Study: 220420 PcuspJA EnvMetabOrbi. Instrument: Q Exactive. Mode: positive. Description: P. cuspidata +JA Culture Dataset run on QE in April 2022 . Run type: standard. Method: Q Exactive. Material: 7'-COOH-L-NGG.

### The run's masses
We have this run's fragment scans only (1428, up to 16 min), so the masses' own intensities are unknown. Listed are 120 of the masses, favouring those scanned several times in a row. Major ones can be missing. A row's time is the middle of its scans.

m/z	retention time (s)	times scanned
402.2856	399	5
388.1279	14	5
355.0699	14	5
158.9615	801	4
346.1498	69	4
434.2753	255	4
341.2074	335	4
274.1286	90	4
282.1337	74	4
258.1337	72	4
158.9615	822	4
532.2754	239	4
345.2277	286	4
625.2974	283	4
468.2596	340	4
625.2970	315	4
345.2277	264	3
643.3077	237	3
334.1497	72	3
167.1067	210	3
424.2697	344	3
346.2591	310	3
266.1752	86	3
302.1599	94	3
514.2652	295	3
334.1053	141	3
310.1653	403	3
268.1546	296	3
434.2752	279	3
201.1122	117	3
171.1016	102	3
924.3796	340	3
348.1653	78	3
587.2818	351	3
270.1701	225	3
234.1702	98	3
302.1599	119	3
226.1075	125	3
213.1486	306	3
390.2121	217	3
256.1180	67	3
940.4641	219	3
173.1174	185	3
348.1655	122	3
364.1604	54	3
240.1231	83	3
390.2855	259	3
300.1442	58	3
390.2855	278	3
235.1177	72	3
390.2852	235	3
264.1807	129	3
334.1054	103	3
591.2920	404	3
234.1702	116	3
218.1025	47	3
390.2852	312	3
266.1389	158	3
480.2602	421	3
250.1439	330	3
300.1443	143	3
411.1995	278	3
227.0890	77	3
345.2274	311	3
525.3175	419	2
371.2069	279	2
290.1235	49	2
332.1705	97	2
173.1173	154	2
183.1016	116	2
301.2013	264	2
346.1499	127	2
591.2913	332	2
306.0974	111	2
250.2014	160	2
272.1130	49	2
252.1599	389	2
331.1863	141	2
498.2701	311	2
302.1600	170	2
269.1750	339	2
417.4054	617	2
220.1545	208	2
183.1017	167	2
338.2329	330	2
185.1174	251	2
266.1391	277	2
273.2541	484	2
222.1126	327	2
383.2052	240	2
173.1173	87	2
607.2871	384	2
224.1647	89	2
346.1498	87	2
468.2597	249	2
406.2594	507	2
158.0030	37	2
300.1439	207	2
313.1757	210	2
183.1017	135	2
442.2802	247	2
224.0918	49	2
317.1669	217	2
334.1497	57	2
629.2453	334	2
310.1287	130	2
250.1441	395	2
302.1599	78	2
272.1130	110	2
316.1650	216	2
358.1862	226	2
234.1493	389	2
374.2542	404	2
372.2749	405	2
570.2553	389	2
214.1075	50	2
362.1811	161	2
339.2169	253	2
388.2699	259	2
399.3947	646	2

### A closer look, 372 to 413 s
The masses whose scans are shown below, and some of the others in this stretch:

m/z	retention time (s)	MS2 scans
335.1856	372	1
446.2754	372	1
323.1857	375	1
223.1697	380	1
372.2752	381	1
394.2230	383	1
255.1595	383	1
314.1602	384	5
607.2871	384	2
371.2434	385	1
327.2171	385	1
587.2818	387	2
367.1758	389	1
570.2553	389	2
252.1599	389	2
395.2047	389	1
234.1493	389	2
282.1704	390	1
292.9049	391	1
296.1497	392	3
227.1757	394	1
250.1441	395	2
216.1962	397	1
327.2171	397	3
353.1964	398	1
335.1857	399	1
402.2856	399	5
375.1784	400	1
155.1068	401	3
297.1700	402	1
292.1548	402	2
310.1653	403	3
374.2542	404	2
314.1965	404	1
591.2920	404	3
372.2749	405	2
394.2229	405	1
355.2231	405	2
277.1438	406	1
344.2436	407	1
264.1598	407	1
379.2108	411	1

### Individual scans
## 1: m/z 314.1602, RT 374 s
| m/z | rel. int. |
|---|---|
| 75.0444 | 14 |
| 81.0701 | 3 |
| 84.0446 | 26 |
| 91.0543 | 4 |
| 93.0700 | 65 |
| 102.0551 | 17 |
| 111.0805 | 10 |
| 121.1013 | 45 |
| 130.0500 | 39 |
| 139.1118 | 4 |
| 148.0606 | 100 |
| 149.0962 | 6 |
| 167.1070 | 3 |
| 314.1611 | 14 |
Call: C15H23NO6, [M+H]+, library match (level 2). SMILES CC(=CCNC(CCC(=O)O)C(=O)O)CCC=C(C)C(=O)O A positional isomer or stereoisomer could give the same spectrum.
Annotated peaks: 75.0444 C3H7O2+; 81.0701 C6H9+; 84.0446 C4H6NO+; 91.0543 C7H7+; 93.0700 C7H9+; 102.0551 C4H8NO2+; 111.0805 C7H11O+; 130.0500 C5H8NO3+; 139.1118 C9H15O+; 148.0606 C5H10NO4+ (*NC(CCC(=O)O)C(=O)O); 149.0962 C10H13O+; 167.1070 C10H15O2+ (*CC=C(C)CCC=C(C)C(=O)O); 314.1611 C15H24NO6+ (precursor)

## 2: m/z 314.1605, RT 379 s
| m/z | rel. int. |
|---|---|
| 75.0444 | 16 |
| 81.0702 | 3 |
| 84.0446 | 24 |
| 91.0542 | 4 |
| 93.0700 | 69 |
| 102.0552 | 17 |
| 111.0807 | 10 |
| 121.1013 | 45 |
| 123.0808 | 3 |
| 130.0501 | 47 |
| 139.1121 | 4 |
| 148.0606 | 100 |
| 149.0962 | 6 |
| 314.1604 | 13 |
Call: Level 2: C15H23NO6 | [M+H]+ | CC(=CCNC(CCC(=O)O)C(=O)O)CCC=C(C)C(=O)O.
Annotated peaks: 75.0444 C3H7O2+; 81.0702 C6H9+; 84.0446 C4H6NO+; 91.0542 C7H7+; 93.0700 C7H9+; 102.0552 C4H8NO2+; 111.0807 C7H11O+; 123.0808 C8H11O+; 130.0501 C5H8NO3+; 139.1121 C9H15O+; 148.0606 C5H10NO4+ (*NC(CCC(=O)O)C(=O)O); 149.0962 C10H13O+; 314.1604 C15H24NO6+ (precursor)

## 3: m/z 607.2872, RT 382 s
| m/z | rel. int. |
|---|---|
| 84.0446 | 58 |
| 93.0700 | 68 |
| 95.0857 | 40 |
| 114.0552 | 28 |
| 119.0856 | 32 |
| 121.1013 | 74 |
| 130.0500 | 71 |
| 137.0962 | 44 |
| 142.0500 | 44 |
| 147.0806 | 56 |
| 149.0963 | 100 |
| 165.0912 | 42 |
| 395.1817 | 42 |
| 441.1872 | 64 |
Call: Tentative formulas, best first: C30H43N2O11+, score 0.70. If right, neutral C30H42N2O11, [M+H]+. If C30H43N2O11+: fragments: 441.1872 C20H29N2O9+, 395.1817 C19H27N2O7+, 165.0912 C10H13O2+, 149.0963 C10H13O+, 147.0806 C10H11O+, 142.0500 C6H8NO3+, 130.0500 C5H8NO3+, 119.0856 C9H11+, 114.0552 C5H8NO2+, 95.0857 C7H11+, 93.0700 C7H9+, 84.0446 C4H6NO+. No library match.

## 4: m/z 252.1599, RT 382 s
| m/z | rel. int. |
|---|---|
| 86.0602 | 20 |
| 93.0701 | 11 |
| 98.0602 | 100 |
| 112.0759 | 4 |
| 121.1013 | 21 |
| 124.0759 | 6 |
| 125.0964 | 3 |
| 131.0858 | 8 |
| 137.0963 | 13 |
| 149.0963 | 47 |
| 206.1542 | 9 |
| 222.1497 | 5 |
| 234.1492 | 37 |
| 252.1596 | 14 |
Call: Composition C14H22NO3+; not identified further. (p = 1.00).
Annotated peaks: 86.0602 C4H8NO+; 93.0701 C7H9+; 98.0602 C5H8NO+; 124.0759 C7H10NO+; 131.0858 C10H11+; 149.0963 C10H13O+; 206.1542 C13H20NO+ (CH2O2 lost); 222.1497 C13H20NO2+ (CH2O lost); 234.1492 C14H20NO2+ (H2O lost); 252.1596 C14H22NO3+ (precursor)

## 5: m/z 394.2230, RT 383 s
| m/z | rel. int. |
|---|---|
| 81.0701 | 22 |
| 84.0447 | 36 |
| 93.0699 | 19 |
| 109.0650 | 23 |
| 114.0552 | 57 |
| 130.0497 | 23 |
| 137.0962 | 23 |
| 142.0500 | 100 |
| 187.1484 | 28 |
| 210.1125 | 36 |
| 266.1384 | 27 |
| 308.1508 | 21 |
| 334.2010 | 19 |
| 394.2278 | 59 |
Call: Precursor loses C2H4O2 to 334.2010. Tentative formulas, best first: C21H32NO6+, score 0.84. If C21H32NO6+: assigned product ions: 334.2010 C19H28NO4+, 266.1384 C14H20NO4+, 210.1125 C11H16NO3+, 187.1484 C14H19+, 109.0650 C7H9O+, 93.0699 C7H9+, 81.0701 C6H9+. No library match.

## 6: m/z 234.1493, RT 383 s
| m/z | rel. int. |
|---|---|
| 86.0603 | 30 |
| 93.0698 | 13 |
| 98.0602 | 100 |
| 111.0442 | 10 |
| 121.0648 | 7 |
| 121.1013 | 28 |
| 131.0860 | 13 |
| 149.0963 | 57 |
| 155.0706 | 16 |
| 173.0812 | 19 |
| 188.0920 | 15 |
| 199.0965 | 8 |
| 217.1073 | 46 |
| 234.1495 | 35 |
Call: Ion formula probably C14H20NO2+. (p = 0.80).
Annotated peaks: 86.0603 C4H8NO+; 93.0698 C7H9+; 98.0602 C5H8NO+; 111.0442 C6H7O2+; 121.0648 C8H9O+; 131.0860 C10H11+; 149.0963 C10H13O+ (C4H7NO lost); 234.1495 C14H20NO2+ (precursor)

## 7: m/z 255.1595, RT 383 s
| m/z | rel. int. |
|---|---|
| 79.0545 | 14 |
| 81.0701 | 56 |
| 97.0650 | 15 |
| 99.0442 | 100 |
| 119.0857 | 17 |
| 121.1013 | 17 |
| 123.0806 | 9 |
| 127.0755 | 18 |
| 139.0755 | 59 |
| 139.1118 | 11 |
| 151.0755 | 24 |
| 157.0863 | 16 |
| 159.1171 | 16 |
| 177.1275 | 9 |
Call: Composition C14H23O4+; not identified further. (p = 1.00).
Annotated peaks: 79.0545 C6H7+; 81.0701 C6H9+; 97.0650 C6H9O+; 99.0442 C5H7O2+; 119.0857 C9H11+; 123.0806 C8H11O+; 127.0755 C7H11O2+; 139.0755 C8H11O2+; 139.1118 C9H15O+; 151.0755 C9H11O2+; 157.0863 C8H13O3+ (C6H10O lost); 159.1171 C12H15+; 177.1275 C12H17O+ (C2H6O3 lost)

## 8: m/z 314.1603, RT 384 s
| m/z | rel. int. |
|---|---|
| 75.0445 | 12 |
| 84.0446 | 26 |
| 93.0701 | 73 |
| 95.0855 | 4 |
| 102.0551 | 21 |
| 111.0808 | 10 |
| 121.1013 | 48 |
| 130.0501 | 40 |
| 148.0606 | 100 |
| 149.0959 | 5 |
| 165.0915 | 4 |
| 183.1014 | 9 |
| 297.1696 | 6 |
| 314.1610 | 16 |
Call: C15H23NO6, [M+H]+, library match (level 2). SMILES CC(=CCNC(CCC(=O)O)C(=O)O)CCC=C(C)C(=O)O.
Annotated peaks: 75.0445 C3H7O2+; 84.0446 C4H6NO+; 93.0701 C7H9+; 95.0855 C7H11+; 102.0551 C4H8NO2+; 111.0808 C7H11O+; 130.0501 C5H8NO3+; 148.0606 C5H10NO4+ (*NC(CCC(=O)O)C(=O)O); 149.0959 C10H13O+; 314.1610 C15H24NO6+ (precursor)

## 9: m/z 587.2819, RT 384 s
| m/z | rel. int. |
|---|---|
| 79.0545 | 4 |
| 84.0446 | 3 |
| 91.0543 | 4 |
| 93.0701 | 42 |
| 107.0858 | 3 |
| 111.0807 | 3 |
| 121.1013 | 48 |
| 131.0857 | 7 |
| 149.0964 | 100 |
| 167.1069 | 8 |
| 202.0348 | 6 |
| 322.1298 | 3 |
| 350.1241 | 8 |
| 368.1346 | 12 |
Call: Composition C27H43N2O12+; not identified further. Another ion of the same compound would help confirm this. (p = 0.91).
Annotated peaks: 93.0701 C7H9+; 131.0857 C10H11+; 149.0964 C10H13O+; 167.1069 C10H15O2+; 202.0348 C7H8NO6+; 350.1241 C17H20NO7+; 368.1346 C17H22NO8+

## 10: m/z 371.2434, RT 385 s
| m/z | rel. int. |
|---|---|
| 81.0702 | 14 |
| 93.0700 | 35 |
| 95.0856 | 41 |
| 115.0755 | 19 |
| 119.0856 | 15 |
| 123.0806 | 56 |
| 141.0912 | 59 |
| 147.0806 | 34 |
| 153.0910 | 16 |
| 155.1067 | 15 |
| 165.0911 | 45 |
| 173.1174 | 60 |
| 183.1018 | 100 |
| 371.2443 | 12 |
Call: Ion formula probably C20H35O6+. (p = 0.84).
Annotated peaks: 81.0702 C6H9+; 93.0700 C7H9+; 95.0856 C7H11+; 115.0755 C6H11O2+; 119.0856 C9H11+; 123.0806 C8H11O+; 141.0912 C8H13O2+; 147.0806 C10H11O+; 153.0910 C9H13O2+; 155.1067 C9H15O2+; 165.0911 C10H13O2+; 173.1174 C9H17O3+; 183.1018 C10H15O3+; 371.2443 C20H35O6+ (precursor)

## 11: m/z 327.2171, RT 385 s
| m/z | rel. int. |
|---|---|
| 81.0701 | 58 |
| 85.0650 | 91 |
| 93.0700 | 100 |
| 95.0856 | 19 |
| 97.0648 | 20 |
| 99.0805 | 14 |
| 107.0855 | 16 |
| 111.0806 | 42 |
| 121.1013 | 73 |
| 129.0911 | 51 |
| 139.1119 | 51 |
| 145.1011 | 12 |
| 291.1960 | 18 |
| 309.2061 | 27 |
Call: Composition C18H31O5+; not identified further. (p = 1.00).
Annotated peaks: 81.0701 C6H9+; 85.0650 C5H9O+; 93.0700 C7H9+; 95.0856 C7H11+; 97.0648 C6H9O+; 99.0805 C6H11O+; 107.0855 C8H11+; 111.0806 C7H11O+; 129.0911 C7H13O2+; 139.1119 C9H15O+; 145.1011 C11H13+; 291.1960 C18H27O3+ (2 H2O lost); 309.2061 C18H29O4+ (H2O lost)

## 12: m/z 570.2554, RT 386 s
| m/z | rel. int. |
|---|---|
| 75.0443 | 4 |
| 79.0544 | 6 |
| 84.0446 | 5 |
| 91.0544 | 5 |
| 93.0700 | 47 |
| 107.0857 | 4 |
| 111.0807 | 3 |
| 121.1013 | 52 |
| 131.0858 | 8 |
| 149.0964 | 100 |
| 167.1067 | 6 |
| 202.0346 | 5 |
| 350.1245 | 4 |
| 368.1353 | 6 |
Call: Composition C27H40NO12+; not identified further. (p = 1.00).
Annotated peaks: 75.0443 C3H7O2+; 79.0544 C6H7+; 84.0446 C4H6NO+; 91.0544 C7H7+; 93.0700 C7H9+; 107.0857 C8H11+; 131.0858 C10H11+; 149.0964 C10H13O+; 167.1067 C10H15O2+; 202.0346 C7H8NO6+; 350.1245 C17H20NO7+; 368.1353 C17H22NO8+

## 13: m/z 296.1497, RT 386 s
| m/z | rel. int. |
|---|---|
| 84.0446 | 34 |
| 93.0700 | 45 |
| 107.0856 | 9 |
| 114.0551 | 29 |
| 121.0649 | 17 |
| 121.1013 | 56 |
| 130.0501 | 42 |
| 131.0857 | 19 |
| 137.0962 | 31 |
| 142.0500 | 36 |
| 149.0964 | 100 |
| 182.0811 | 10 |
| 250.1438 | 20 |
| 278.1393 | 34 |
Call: Composition C15H22NO5+; not identified further. (p = 1.00).
Annotated peaks: 84.0446 C4H6NO+; 93.0700 C7H9+; 107.0856 C8H11+; 114.0551 C5H8NO2+; 121.0649 C8H9O+; 130.0501 C5H8NO3+; 131.0857 C10H11+; 142.0500 C6H8NO3+; 149.0964 C10H13O+; 182.0811 C9H12NO3+; 250.1438 C14H20NO3+ (CH2O2 lost); 278.1393 C15H20NO4+ (H2O lost)

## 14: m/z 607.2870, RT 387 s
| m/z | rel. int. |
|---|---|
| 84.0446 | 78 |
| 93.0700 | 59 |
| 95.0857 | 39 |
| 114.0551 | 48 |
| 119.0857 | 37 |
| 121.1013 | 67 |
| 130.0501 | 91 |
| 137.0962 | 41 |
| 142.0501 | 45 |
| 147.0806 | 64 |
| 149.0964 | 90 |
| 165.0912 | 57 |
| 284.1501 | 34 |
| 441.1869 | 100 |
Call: Tentative formulas, best first: C30H43N2O11+, score 0.59. If C30H43N2O11+: fragment formulas: 441.1869 C20H29N2O9+, 284.1501 C14H22NO5+, 165.0912 C10H13O2+, 149.0964 C10H13O+, 147.0806 C10H11O+, 142.0501 C6H8NO3+, 130.0501 C5H8NO3+, 119.0857 C9H11+, 114.0551 C5H8NO2+, 95.0857 C7H11+, 93.0700 C7H9+, 84.0446 C4H6NO+. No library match.

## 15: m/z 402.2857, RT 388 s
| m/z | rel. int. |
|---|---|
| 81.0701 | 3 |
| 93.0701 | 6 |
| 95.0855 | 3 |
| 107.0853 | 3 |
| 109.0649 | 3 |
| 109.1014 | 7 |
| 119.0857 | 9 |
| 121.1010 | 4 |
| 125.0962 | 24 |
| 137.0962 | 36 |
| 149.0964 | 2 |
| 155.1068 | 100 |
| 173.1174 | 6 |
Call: Ion C21H40NO6+, likely [M+NH4]+ of C21H36O6; structure open. (p = 0.86).
Annotated peaks: 93.0701 C7H9+; 109.1014 C8H13+; 119.0857 C9H11+; 125.0962 C8H13O+; 155.1068 C9H15O2+; 173.1174 C9H17O3+

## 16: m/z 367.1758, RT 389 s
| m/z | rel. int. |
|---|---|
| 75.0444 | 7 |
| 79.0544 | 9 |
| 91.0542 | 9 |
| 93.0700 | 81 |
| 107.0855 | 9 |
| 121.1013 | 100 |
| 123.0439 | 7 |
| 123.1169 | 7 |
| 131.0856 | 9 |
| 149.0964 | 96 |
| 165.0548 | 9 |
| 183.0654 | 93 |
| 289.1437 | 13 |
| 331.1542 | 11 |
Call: Ion C19H27O7+, likely [M+H]+ of C19H26O7; structure open. (p = 0.83).
Annotated peaks: 75.0444 C3H7O2+; 79.0544 C6H7+; 91.0542 C7H7+; 93.0700 C7H9+; 107.0855 C8H11+; 123.0439 C7H7O2+; 123.1169 C9H15+; 131.0856 C10H11+; 149.0964 C10H13O+; 165.0548 C9H9O3+; 183.0654 C9H11O4+; 289.1437 C17H21O4+ (C2H6O3 lost); 331.1542 C19H23O5+ (2 H2O lost)

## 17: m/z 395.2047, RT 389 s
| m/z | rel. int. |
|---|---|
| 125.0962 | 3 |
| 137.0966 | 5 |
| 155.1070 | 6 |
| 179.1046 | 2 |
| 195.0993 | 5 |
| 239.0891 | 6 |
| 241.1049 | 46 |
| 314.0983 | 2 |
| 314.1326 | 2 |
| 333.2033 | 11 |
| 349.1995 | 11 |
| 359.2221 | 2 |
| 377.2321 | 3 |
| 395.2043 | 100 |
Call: Ion formula probably C19H32NaO7+. Another ion of the same compound would help confirm this. (p = 0.85).
Annotated peaks: 125.0962 C8H13O+; 155.1070 C9H15O2+; 179.1046 C9H16NaO2+; 195.0993 C9H16NaO3+; 239.0891 C10H16NaO5+; 241.1049 C10H18NaO5+; 333.2033 C18H30NaO4+ (CH2O3 lost); 349.1995 C18H30NaO5+ (CH2O2 lost); 395.2043 C19H32NaO7+ (precursor)

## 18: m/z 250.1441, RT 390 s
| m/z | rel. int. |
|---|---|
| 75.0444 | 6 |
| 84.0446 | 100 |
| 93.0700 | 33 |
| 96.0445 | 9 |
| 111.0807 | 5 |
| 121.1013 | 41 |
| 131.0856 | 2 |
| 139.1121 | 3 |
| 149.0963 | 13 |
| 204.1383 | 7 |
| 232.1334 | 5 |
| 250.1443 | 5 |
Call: Composition C14H20NO3+; not identified further. (p = 1.00).
Annotated peaks: 75.0444 C3H7O2+; 84.0446 C4H6NO+; 93.0700 C7H9+; 96.0445 C5H6NO+; 111.0807 C7H11O+; 149.0963 C10H13O+; 204.1383 C13H18NO+ (CH2O2 lost); 232.1334 C14H18NO2+ (H2O lost); 250.1443 C14H20NO3+ (precursor)

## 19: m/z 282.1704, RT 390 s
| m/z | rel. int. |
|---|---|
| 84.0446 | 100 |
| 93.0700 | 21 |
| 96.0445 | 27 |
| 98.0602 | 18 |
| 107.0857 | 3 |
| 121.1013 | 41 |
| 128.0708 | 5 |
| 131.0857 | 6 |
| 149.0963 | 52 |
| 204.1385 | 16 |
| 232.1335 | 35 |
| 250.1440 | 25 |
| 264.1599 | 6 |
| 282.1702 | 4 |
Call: Composition C15H24NO4+; not identified further. (p = 1.00).
Annotated peaks: 84.0446 C4H6NO+; 93.0700 C7H9+; 96.0445 C5H6NO+; 98.0602 C5H8NO+; 128.0708 C6H10NO2+; 131.0857 C10H11+; 149.0963 C10H13O+; 204.1385 C13H18NO+ (C2H6O3 lost); 232.1335 C14H18NO2+; 250.1440 C14H20NO3+ (CH4O lost); 264.1599 C15H22NO3+ (H2O lost); 282.1702 C15H24NO4+ (precursor)

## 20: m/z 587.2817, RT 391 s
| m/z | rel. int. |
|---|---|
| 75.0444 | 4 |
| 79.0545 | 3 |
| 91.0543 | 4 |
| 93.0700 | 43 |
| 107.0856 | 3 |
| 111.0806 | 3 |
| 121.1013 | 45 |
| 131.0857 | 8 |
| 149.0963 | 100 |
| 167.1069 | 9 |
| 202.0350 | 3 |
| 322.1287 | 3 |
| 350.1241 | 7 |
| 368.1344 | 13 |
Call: Composition C27H43N2O12+; not identified further. Another ion of the same compound would help confirm this. (p = 0.94).
Annotated peaks: 93.0700 C7H9+; 131.0857 C10H11+; 149.0963 C10H13O+; 167.1069 C10H15O2+; 350.1241 C17H20NO7+; 368.1344 C17H22NO8+

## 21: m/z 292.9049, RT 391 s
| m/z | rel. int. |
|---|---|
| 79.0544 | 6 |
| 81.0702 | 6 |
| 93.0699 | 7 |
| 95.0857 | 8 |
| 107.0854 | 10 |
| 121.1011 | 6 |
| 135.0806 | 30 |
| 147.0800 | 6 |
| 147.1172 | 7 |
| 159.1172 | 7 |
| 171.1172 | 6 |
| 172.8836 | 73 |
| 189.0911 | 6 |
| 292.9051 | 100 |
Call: Fragments with one fitting formula: 81.0702 C6H9+, 79.0544 C6H7+. No formula scored well. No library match.

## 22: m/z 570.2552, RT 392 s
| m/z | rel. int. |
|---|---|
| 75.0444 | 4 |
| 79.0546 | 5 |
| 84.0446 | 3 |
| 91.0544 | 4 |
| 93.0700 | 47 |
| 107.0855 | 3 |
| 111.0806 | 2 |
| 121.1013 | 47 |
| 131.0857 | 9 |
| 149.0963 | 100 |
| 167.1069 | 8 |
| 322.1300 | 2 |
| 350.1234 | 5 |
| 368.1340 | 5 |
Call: Composition C27H40NO12+; not identified further. (p = 1.00).
Annotated peaks: 79.0546 C6H7+; 93.0700 C7H9+; 131.0857 C10H11+; 149.0963 C10H13O+; 167.1069 C10H15O2+; 350.1234 C17H20NO7+; 368.1340 C17H22NO8+

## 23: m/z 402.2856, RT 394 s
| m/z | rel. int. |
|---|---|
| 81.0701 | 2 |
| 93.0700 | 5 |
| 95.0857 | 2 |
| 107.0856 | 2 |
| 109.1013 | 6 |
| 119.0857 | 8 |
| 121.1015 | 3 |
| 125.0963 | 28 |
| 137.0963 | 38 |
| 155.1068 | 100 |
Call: Composition C21H40NO6+; not identified further. (p = 0.96).
Annotated peaks: 93.0700 C7H9+; 109.1013 C8H13+; 119.0857 C9H11+; 125.0963 C8H13O+; 155.1068 C9H15O2+

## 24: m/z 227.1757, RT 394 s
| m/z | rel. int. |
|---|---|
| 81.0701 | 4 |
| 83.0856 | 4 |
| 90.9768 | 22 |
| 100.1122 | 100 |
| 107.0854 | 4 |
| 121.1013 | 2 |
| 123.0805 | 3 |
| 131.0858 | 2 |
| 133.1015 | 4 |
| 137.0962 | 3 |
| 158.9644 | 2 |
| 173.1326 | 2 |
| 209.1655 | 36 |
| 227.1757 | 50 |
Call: Composition C12H23N2O2+; not identified further. (p = 1.00).
Annotated peaks: 100.1122 C6H14N+; 133.1015 C10H13+; 209.1655 C12H21N2O+ (H2O lost); 227.1757 C12H23N2O2+ (precursor)

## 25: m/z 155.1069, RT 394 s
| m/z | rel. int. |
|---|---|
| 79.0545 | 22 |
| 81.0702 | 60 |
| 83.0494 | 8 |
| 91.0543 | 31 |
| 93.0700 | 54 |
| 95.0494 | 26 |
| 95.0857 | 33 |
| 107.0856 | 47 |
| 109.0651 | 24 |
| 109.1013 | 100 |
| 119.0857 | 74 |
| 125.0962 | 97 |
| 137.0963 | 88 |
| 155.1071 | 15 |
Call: Composition C9H15O2+; not identified further. (p = 1.00).
Annotated peaks: 79.0545 C6H7+ (C3H8O2 lost); 81.0702 C6H9+ (C3H6O2 lost); 83.0494 C5H7O+ (C4H8O lost); 91.0543 C7H7+; 93.0700 C7H9+ (C2H6O2 lost); 95.0494 C6H7O+ (C3H8O lost); 95.0857 C7H11+ (C2H4O2 lost); 107.0856 C8H11+ (CH4O2 lost); 109.0651 C7H9O+ (C2H6O lost); 109.1013 C8H13+ (CH2O2 lost); 119.0857 C9H11+ (2 H2O lost); 125.0962 C8H13O+ (CH2O lost); 155.1071 C9H15O2+ (precursor)

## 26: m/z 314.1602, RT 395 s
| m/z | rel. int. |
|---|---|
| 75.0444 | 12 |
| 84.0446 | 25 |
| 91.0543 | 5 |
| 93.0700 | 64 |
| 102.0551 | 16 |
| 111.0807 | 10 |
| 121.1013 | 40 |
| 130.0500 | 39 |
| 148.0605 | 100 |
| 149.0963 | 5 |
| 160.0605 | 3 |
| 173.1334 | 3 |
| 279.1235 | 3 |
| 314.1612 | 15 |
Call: C15H23NO6, [M+H]+, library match (level 2). SMILES CC(=CCNC(CCC(=O)O)C(=O)O)CCC=C(C)C(=O)O No standard was run, so an isomer is possible.
Annotated peaks: 75.0444 C3H7O2+; 84.0446 C4H6NO+; 91.0543 C7H7+; 93.0700 C7H9+; 102.0551 C4H8NO2+; 111.0807 C7H11O+; 130.0500 C5H8NO3+; 148.0605 C5H10NO4+ (*NC(CCC(=O)O)C(=O)O); 149.0963 C10H13O+; 314.1612 C15H24NO6+ (precursor)

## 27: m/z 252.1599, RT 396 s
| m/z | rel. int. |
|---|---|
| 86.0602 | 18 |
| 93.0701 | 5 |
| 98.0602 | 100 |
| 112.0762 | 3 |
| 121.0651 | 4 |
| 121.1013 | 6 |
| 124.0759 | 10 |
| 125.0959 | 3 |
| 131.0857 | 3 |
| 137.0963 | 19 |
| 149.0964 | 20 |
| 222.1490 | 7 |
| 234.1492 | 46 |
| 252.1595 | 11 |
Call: Composition C14H22NO3+; not identified further. (p = 1.00).
Annotated peaks: 86.0602 C4H8NO+; 93.0701 C7H9+; 98.0602 C5H8NO+; 124.0759 C7H10NO+; 149.0964 C10H13O+; 222.1490 C13H20NO2+ (CH2O lost); 234.1492 C14H20NO2+ (H2O lost); 252.1595 C14H22NO3+ (precursor)

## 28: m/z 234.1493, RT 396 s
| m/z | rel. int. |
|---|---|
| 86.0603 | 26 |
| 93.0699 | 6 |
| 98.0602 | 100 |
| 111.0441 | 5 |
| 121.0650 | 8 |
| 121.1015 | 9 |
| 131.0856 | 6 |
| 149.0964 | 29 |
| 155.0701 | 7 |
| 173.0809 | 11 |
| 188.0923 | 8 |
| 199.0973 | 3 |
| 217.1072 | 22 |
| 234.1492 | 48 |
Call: Ion formula probably C14H20NO2+. (p = 0.80).
Annotated peaks: 86.0603 C4H8NO+; 93.0699 C7H9+; 98.0602 C5H8NO+; 111.0441 C6H7O2+; 121.0650 C8H9O+; 131.0856 C10H11+; 149.0964 C10H13O+ (C4H7NO lost); 234.1492 C14H20NO2+ (precursor)

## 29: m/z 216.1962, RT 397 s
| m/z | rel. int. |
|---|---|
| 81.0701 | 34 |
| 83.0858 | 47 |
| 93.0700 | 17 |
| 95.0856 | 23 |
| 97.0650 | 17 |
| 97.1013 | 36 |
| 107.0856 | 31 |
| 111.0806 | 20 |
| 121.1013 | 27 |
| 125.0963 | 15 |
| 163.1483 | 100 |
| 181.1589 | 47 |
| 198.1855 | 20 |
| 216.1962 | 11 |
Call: Composition C12H26NO2+; not identified further. (p = 1.00).
Annotated peaks: 81.0701 C6H9+; 83.0858 C6H11+; 93.0700 C7H9+; 95.0856 C7H11+; 97.0650 C6H9O+; 97.1013 C7H13+; 107.0856 C8H11+; 111.0806 C7H11O+; 163.1483 C12H19+ (2 H2O + NH3 lost); 181.1589 C12H21O+ (H2O + NH3 lost); 198.1855 C12H24NO+ (H2O lost); 216.1962 C12H26NO2+ (precursor)

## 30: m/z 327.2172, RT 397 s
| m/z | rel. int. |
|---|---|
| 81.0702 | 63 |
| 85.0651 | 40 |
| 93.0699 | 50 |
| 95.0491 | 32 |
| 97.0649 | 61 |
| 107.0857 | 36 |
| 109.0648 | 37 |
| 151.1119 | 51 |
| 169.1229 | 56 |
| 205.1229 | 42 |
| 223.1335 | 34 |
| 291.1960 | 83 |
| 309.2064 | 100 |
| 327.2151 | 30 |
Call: Composition C18H31O5+; not identified further. (p = 1.00).
Annotated peaks: 81.0702 C6H9+; 85.0651 C5H9O+; 93.0699 C7H9+; 95.0491 C6H7O+; 97.0649 C6H9O+; 107.0857 C8H11+; 109.0648 C7H9O+; 151.1119 C10H15O+; 169.1229 C10H17O2+; 223.1335 C13H19O3+; 291.1960 C18H27O3+ (2 H2O lost); 309.2064 C18H29O4+ (H2O lost); 327.2151 C18H31O5+ (precursor)

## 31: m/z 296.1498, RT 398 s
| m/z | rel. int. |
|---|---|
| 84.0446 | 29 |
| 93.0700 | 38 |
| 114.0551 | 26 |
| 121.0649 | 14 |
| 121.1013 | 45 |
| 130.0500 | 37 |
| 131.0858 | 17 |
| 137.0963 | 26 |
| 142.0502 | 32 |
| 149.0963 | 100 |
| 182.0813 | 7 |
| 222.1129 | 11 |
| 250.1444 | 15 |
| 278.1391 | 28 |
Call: Composition C15H22NO5+; not identified further. (p = 1.00).
Annotated peaks: 84.0446 C4H6NO+; 93.0700 C7H9+; 114.0551 C5H8NO2+; 121.0649 C8H9O+; 130.0500 C5H8NO3+; 131.0858 C10H11+; 142.0502 C6H8NO3+; 149.0963 C10H13O+; 182.0813 C9H12NO3+; 222.1129 C12H16NO3+ (C3H6O2 lost); 250.1444 C14H20NO3+ (CH2O2 lost); 278.1391 C15H20NO4+ (H2O lost)

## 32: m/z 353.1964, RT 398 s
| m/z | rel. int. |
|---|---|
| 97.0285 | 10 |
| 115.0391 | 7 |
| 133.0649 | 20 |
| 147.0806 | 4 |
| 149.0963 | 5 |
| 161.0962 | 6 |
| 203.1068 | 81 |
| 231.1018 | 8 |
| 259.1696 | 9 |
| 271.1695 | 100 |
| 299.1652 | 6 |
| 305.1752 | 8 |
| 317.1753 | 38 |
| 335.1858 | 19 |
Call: Ion C19H29O6+, likely [M+H]+ of C19H28O6; structure open. (p = 0.83).
Annotated peaks: 97.0285 C5H5O2+; 115.0391 C5H7O3+; 133.0649 C9H9O+; 147.0806 C10H11O+; 149.0963 C10H13O+; 161.0962 C11H13O+; 203.1068 C13H15O2+; 259.1696 C17H23O2+ (C2H6O4 lost); 271.1695 C18H23O2+; 299.1652 C19H23O3+ (3 H2O lost); 305.1752 C18H25O4+ (CH4O2 lost); 317.1753 C19H25O4+ (2 H2O lost); 335.1858 C19H27O5+ (H2O lost)

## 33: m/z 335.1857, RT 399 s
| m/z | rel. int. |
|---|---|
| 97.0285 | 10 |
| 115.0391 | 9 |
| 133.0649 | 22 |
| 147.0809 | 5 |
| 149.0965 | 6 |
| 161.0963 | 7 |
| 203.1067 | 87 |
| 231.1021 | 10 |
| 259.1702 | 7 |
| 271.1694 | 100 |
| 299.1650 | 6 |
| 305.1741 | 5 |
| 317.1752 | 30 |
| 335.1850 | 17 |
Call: Composition C19H27O5+; not identified further. (p = 0.99).
Annotated peaks: 97.0285 C5H5O2+; 115.0391 C5H7O3+; 133.0649 C9H9O+; 147.0809 C10H11O+; 149.0965 C10H13O+; 161.0963 C11H13O+; 203.1067 C13H15O2+; 231.1021 C14H15O3+; 259.1702 C17H23O2+ (C2H4O3 lost); 271.1694 C18H23O2+ (CH2O2 + H2O lost); 299.1650 C19H23O3+ (2 H2O lost); 317.1752 C19H25O4+ (H2O lost); 335.1850 C19H27O5+ (precursor)

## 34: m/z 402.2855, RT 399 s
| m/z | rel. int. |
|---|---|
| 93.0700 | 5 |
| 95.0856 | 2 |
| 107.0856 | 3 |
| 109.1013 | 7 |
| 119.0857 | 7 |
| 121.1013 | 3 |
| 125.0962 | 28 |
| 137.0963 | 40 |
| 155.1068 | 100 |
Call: Composition C21H40NO6+; not identified further. (p = 0.96).
Annotated peaks: 93.0700 C7H9+; 109.1013 C8H13+; 119.0857 C9H11+; 125.0962 C8H13O+; 155.1068 C9H15O2+

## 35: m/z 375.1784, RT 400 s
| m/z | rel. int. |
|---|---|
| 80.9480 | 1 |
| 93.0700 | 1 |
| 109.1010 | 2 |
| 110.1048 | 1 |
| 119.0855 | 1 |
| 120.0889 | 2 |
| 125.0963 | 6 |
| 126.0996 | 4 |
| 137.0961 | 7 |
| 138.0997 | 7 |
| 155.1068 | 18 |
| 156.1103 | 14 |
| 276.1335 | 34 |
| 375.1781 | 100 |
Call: Ion C19H28NaO6+, likely [M+Na]+ of C19H28O6; structure open. Another ion of the same compound would help confirm this. (p = 0.77).
Annotated peaks: 93.0700 C7H9+; 109.1010 C8H13+; 125.0963 C8H13O+; 155.1068 C9H15O2+; 276.1335 C14H21NaO4+•; 375.1781 C19H28NaO6+ (precursor)

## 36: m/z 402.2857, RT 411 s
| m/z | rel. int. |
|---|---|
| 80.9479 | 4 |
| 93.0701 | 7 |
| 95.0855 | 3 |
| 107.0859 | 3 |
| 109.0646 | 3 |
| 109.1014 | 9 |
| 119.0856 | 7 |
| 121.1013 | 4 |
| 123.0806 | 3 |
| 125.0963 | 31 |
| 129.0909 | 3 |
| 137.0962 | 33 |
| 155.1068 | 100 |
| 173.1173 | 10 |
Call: Ion C21H40NO6+, likely [M+NH4]+ of C21H36O6; structure open. (p = 0.86).
Annotated peaks: 93.0701 C7H9+; 109.1014 C8H13+; 119.0856 C9H11+; 125.0963 C8H13O+; 155.1068 C9H15O2+; 173.1173 C9H17O3+

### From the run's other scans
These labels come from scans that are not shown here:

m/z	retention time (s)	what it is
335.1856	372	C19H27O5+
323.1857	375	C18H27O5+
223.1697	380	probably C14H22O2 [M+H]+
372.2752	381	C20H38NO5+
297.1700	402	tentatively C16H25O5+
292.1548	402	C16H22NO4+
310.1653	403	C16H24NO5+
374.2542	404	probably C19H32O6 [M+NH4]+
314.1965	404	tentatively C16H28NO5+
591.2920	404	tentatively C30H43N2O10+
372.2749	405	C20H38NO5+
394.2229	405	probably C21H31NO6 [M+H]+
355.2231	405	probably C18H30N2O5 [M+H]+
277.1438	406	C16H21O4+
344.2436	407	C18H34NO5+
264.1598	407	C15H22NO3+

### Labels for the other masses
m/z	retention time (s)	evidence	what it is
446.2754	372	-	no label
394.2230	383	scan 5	no label
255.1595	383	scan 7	C14H23O4+
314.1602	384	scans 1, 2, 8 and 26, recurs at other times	putatively CC(=CCNC(CCC(=O)O)C(=O)O)CCC=C(C)C(=O)O, C15H23NO6 [M+H]+ (perhaps background, or a peak's tail)
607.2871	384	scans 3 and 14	no label
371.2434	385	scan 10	tentatively C20H35O6+
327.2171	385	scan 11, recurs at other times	C18H31O5+ (perhaps background, or a peak's tail)
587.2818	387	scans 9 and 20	probably C27H43N2O12+
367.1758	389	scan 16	probably C19H26O7 [M+H]+
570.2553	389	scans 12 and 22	C27H40NO12+
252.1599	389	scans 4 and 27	C14H22NO3+
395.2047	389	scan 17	tentatively C19H32NaO7+
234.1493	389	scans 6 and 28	tentatively C14H20NO2+
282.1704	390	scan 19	C15H24NO4+
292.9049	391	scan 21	no label
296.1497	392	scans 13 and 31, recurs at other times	C15H22NO5+ (perhaps background, or a peak's tail)
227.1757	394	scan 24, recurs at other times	C12H23N2O2+ (perhaps background, or a peak's tail)
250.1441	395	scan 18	C14H20NO3+
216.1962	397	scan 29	C12H26NO2+
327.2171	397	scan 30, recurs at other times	C18H31O5+ (perhaps background, or a peak's tail)
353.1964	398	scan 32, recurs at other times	probably C19H28O6 [M+H]+ (perhaps background, or a peak's tail)
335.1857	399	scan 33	C19H27O5+
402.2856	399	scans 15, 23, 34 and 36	probably C21H36O6 [M+NH4]+
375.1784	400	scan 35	probably C19H28O6 [M+Na]+
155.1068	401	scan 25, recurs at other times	C9H15O2+ (perhaps background, or a peak's tail)
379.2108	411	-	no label